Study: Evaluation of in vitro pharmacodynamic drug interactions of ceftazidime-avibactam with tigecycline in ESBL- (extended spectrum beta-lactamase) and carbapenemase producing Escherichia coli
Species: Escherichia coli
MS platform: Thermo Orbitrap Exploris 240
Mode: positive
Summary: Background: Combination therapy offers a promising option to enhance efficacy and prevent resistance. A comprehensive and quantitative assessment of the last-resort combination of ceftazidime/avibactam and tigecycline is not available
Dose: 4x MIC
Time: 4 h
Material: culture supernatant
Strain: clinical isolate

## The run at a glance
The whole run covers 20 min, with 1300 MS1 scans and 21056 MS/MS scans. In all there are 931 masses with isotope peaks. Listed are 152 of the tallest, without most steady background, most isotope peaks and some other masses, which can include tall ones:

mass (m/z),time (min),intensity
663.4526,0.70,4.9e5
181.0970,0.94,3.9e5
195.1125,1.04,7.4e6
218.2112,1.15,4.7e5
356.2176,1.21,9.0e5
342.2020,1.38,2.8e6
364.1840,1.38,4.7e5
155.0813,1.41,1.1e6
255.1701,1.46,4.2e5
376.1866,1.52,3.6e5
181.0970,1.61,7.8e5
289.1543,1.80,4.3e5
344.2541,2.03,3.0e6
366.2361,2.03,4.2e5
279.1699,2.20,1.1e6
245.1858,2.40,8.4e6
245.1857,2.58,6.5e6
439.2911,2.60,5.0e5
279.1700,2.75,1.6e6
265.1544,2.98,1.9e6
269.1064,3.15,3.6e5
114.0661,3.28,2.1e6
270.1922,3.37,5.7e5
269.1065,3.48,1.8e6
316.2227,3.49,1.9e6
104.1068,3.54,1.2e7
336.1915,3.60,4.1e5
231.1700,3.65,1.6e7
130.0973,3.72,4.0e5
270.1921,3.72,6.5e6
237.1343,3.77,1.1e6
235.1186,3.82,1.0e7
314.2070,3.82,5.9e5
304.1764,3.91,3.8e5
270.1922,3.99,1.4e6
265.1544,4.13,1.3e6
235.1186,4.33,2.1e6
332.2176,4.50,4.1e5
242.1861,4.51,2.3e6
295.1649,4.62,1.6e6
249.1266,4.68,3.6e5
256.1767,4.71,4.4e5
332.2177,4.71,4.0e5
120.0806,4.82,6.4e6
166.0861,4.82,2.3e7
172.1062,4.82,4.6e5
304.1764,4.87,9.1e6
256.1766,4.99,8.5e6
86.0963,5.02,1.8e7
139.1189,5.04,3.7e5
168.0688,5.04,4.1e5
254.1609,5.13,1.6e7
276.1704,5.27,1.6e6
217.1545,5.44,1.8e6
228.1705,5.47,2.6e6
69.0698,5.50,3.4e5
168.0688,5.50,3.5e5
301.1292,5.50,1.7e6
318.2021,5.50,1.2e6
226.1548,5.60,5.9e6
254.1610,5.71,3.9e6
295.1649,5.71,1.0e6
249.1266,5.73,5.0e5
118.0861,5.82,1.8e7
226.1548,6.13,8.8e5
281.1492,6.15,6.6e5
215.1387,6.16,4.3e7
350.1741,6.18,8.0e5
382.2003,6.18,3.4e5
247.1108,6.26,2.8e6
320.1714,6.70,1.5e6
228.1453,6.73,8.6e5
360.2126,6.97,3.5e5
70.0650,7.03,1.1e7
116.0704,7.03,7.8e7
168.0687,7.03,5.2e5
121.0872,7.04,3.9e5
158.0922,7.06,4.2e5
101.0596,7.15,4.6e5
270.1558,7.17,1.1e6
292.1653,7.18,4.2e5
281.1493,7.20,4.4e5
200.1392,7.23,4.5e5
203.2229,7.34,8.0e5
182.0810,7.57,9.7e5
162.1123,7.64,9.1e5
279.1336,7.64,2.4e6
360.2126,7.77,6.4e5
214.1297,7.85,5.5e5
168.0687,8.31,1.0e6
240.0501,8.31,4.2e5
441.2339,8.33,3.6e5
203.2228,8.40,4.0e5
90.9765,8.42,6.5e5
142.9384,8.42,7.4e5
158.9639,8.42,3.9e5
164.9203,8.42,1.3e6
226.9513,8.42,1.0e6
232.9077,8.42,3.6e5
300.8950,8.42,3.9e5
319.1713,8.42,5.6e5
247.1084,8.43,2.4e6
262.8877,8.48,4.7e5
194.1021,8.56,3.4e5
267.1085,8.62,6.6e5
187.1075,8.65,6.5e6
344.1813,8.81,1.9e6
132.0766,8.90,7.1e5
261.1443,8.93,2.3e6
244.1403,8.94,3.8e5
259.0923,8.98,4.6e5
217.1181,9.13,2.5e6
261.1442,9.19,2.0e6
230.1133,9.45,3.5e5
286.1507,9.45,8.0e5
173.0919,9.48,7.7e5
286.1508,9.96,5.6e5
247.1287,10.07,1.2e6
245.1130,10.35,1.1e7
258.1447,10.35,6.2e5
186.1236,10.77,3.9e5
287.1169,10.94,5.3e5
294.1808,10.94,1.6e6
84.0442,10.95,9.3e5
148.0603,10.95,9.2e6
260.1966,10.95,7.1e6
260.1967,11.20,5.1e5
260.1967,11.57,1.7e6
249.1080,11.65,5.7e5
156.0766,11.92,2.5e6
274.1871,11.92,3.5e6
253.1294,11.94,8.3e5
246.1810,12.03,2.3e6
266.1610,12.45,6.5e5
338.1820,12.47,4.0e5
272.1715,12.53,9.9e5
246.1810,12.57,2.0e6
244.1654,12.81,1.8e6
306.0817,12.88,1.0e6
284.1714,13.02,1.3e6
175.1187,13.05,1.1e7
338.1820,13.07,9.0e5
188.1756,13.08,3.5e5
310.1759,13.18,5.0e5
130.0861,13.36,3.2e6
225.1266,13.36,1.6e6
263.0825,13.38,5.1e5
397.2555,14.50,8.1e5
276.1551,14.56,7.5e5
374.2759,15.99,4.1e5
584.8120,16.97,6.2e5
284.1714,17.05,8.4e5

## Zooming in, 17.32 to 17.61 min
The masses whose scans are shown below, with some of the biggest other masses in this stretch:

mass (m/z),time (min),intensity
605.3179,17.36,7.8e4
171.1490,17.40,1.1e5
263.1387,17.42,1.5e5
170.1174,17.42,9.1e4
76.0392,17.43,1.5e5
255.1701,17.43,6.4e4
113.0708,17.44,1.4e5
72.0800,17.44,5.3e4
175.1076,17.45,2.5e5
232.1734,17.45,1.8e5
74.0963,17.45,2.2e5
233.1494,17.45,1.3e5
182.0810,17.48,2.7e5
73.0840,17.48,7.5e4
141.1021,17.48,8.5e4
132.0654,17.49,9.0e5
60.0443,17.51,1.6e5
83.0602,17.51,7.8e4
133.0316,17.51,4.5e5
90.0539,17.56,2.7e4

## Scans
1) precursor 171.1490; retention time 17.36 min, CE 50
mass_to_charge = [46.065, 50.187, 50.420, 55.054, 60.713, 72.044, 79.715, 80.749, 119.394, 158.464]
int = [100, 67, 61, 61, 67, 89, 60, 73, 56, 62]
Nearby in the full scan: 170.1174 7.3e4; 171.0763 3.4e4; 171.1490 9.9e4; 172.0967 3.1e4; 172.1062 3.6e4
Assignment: Ion C9H19N2O+, likely [M+H]+ of C9H18N2O; structure open. Some main peaks are unassigned, so the spectrum may be mixed.

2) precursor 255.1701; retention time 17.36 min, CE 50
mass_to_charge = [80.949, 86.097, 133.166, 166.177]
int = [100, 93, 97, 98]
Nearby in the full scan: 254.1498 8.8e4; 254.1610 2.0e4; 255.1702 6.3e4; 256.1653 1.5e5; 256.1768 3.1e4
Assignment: Composition C13H23N2O3+; not identified further. This scan alone may not settle the call. Some main peaks are unassigned, so the spectrum may be mixed.

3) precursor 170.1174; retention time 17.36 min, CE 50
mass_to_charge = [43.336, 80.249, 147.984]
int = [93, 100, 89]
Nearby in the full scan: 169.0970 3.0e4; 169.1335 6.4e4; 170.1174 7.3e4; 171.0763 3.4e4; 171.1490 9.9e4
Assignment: Composition C9H16NO2+; not identified further. This scan alone may not settle the call. Some main peaks are unassigned, so the spectrum may be mixed.

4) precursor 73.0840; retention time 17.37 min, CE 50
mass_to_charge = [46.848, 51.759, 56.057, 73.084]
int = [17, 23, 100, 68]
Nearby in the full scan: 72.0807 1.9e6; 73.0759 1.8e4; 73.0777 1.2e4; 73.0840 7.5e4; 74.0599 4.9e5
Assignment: Composition C4H10N+; not identified further. The selected precursor is its M+1 isotope peak.

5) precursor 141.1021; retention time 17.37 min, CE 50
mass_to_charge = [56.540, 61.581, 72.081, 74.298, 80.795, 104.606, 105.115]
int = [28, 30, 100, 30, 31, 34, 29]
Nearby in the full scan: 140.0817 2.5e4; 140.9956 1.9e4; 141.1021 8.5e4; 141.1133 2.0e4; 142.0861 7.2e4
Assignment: Composition C7H13N2O+; not identified further. This scan alone may not settle the call. Some main peaks are unassigned, so the spectrum may be mixed.

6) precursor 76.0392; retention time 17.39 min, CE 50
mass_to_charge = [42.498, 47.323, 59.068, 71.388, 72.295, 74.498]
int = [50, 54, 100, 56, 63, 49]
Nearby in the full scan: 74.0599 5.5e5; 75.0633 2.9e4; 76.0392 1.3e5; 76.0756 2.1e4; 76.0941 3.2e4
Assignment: Tentative composition C2H6NO2+. This scan alone may not settle the call. Some main peaks are unassigned, so the spectrum may be mixed.

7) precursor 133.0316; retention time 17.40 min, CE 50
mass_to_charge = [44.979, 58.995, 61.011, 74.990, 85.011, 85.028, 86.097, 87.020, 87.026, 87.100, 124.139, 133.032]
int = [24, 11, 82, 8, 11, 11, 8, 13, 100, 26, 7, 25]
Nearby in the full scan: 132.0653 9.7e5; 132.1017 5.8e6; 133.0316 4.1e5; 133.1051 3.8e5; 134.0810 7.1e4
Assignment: Ion C5H9O2S+, likely [M+H]+ of C5H8O2S; structure open. Confidence 0.72. The spectrum may be mixed.
Structure candidates for C5H8O2S [M+H]+, most likely first: 3-methylsulfanyloxolan-2-one, CSC1CCOC1=O, p=0.19 | something else, p=0.81
Peaks: 44.979: CHS+ (loss of C4H8O2) | 58.995: C2H3S+ (loss of C3H6O2) | 61.011: C2H5S+ (loss of C3H4O2) | 74.990: C2H3OS+ (loss of C3H6O) | 85.011: C4H5S+ (loss of CH4O2) | 85.028: C4H5O2+ (loss of CH4S) | 87.026: C4H7S+ (loss of CH2O2) | 133.032: precursor

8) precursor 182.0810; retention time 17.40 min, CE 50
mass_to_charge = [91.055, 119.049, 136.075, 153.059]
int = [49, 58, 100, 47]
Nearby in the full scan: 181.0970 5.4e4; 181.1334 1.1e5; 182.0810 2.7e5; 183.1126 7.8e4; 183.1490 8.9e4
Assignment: Ion C9H12NO3+, likely [M+H]+ of C9H11NO3; structure open. Confidence 0.84.
Structure candidates for C9H11NO3 [M+H]+, most likely first: 3-Hydroxyphenylalanine, NC(Cc1cccc(O)c1)C(=O)O, p=0.26 | o-Tyrosine, NC(Cc1ccccc1O)C(=O)O, p=0.05 | Tyrosine, NC(Cc1ccc(O)cc1)C(=O)O, p=0.03 | something else, p=0.66
Peaks: 91.055: C7H7+ (loss of C2H5NO3) | 119.049: C8H7O+ (loss of CH5NO2) | 136.075: C8H10NO+ (loss of CH2O2)

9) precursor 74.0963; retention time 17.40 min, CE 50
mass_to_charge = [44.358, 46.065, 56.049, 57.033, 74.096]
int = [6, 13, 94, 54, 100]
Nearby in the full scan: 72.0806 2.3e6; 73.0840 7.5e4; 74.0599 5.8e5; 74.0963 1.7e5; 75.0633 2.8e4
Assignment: Tentative composition C4H12N+. The spectrum may be mixed.

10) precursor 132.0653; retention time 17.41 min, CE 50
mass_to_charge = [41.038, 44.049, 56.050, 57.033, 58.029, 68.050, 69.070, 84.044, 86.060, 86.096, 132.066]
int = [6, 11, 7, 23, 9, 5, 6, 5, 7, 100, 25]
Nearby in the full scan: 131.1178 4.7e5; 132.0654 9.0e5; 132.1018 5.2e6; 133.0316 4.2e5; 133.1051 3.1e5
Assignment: Composition C5H10NO3+; not identified further. Some main peaks are unassigned, so the spectrum may be mixed. The spectrum may be mixed.

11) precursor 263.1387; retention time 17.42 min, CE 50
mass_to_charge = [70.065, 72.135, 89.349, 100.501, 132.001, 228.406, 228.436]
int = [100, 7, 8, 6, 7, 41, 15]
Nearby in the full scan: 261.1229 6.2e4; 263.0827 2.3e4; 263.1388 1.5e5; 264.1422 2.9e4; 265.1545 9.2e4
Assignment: Ion C14H19N2O3+, likely [M+H]+ of C14H18N2O3; structure open. This scan alone may not settle the call. Confidence 0.91.
Structure candidates for C14H18N2O3 [M+H]+, most likely first: Prolylyphenylalanine, O=C(O)C(Cc1ccccc1)NC(=O)C1CCCN1, p=0.29 | something else, p=0.71
Peaks: 70.065: C4H8N+

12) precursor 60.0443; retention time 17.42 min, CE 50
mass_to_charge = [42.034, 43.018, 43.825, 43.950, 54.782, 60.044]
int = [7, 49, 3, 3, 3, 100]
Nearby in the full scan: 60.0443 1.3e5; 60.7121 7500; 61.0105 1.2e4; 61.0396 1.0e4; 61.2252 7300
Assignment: [M+H]+ of C2H5NO; a weak lead is Acetamide, CC(N)=O or something close to it. Confidence 0.52. Likely class: Carboximidic acids and derivatives.
Structure candidates for C2H5NO [M+H]+, most likely first: Acetamide, CC(N)=O, p=0.48 | something else, p=0.52
Peaks: 42.034: C2H4N+ (loss of H2O) | 43.018: C2H3O+ (loss of NH3) | 60.044: precursor

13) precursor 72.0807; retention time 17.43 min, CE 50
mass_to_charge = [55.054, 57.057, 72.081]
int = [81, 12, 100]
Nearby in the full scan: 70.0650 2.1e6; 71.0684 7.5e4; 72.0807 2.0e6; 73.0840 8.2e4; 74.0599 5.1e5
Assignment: Composition C4H10N+; not identified further. May be an in-source fragment. Confidence 1.00.
Peaks: 55.054: C4H7+ (loss of NH3) | 72.081: precursor

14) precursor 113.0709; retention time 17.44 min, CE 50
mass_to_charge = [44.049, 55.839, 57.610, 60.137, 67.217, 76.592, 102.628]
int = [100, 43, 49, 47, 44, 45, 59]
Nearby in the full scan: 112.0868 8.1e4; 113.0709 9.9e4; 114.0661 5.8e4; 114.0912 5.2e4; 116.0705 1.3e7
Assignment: Composition C5H9N2O+; not identified further. This scan alone may not settle the call. Some main peaks are unassigned, so the spectrum may be mixed.

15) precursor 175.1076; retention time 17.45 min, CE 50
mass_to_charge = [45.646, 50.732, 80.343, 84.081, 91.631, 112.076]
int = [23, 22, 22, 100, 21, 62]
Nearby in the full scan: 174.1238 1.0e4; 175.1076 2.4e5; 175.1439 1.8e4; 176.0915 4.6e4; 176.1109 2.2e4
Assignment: Composition C7H15N2O3+; not identified further. Confidence 0.99. Likely class: Carboxylic acids and derivatives.
Structure candidates for C7H14N2O3 [M+H]+, most likely first: N-epsilon-Formyl-L-lysine, NC(CCCCNC=O)C(=O)O, p=0.12 | something else, p=0.88
Peaks: 84.081: C5H10N+ (loss of C2H5NO3) | 112.076: C6H10NO+ (loss of CH5NO2)

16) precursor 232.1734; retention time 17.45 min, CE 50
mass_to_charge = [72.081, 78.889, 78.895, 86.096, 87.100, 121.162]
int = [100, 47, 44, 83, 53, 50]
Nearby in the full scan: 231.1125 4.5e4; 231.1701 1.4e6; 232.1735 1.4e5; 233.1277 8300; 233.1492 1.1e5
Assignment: Composition C11H23N2O3+; not identified further. The selected precursor is its M+1 isotope peak.

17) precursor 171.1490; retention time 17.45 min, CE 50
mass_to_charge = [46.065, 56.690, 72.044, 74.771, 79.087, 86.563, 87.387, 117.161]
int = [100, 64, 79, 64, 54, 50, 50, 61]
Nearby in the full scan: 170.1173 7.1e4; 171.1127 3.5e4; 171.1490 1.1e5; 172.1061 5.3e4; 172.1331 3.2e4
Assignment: Ion C9H19N2O+, likely [M+H]+ of C9H18N2O; structure open. Some main peaks are unassigned, so the spectrum may be mixed.

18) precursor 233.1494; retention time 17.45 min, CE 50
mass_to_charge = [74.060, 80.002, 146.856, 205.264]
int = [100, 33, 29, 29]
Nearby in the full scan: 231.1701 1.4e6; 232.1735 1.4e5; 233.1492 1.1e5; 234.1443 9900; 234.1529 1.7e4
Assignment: Tentative composition C10H21N2O4+. Confidence 0.70. Likely class: Carboxylic acids and derivatives.
Peaks: 74.060: C3H8NO+

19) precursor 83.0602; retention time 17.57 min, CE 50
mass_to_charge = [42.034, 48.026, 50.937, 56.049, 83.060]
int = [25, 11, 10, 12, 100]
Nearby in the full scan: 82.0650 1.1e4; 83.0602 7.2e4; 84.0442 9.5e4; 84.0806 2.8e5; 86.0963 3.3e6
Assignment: Composition C4H7N2+; not identified further. Confidence 1.00. Likely class: Azoles.
Peaks: 42.034: C2H4N+ (loss of C2H3N) | 56.049: C3H6N+ (loss of HCN) | 83.060: precursor

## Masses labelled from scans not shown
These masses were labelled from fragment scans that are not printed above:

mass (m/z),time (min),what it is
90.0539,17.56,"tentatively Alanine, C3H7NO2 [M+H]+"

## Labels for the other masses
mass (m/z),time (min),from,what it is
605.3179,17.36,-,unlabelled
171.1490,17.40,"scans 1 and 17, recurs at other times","probably C9H18N2O [M+H]+ (the spectrum may be mixed) (perhaps background, or a peak's tail)"
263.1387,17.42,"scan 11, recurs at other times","probably C14H18N2O3 [M+H]+ (perhaps background, or a peak's tail)"
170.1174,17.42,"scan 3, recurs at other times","probably C9H16NO2+ (the spectrum may be mixed) (perhaps background, or a peak's tail)"
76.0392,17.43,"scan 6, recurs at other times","tentatively C2H6NO2+ (the spectrum may be mixed) (perhaps background, or a peak's tail)"
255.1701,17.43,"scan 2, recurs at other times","probably C13H23N2O3+ (the spectrum may be mixed) (perhaps background, or a peak's tail)"
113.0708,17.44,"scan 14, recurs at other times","probably C5H9N2O+ (the spectrum may be mixed) (perhaps background, or a peak's tail)"
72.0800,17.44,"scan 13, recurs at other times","C4H10N+ (perhaps background, or a peak's tail)"
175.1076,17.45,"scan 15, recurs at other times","C7H15N2O3+ (perhaps background, or a peak's tail)"
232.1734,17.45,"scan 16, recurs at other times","perhaps an isotope peak of C11H23N2O3+ (perhaps background, or a peak's tail)"
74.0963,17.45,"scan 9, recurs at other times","tentatively C4H12N+ (the spectrum may be mixed) (perhaps background, or a peak's tail)"
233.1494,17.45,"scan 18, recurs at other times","tentatively C10H21N2O4+ (perhaps background, or a peak's tail)"
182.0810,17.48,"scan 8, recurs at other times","probably C9H11NO3 [M+H]+ (perhaps background, or a peak's tail)"
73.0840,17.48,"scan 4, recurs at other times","perhaps an isotope peak of C4H10N+ (perhaps background, or a peak's tail)"
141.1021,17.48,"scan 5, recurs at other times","probably C7H13N2O+ (the spectrum may be mixed) (perhaps background, or a peak's tail)"
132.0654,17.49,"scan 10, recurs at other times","probably C5H10NO3+ (the spectrum may be mixed) (perhaps background, or a peak's tail)"
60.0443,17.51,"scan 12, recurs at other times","tentatively Acetamide or an isomer, C2H5NO [M+H]+ (perhaps background, or a peak's tail)"
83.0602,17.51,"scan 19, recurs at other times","C4H7N2+ (perhaps background, or a peak's tail)"
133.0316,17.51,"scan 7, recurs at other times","probably C5H8O2S [M+H]+ (the spectrum may be mixed) (perhaps background, or a peak's tail)"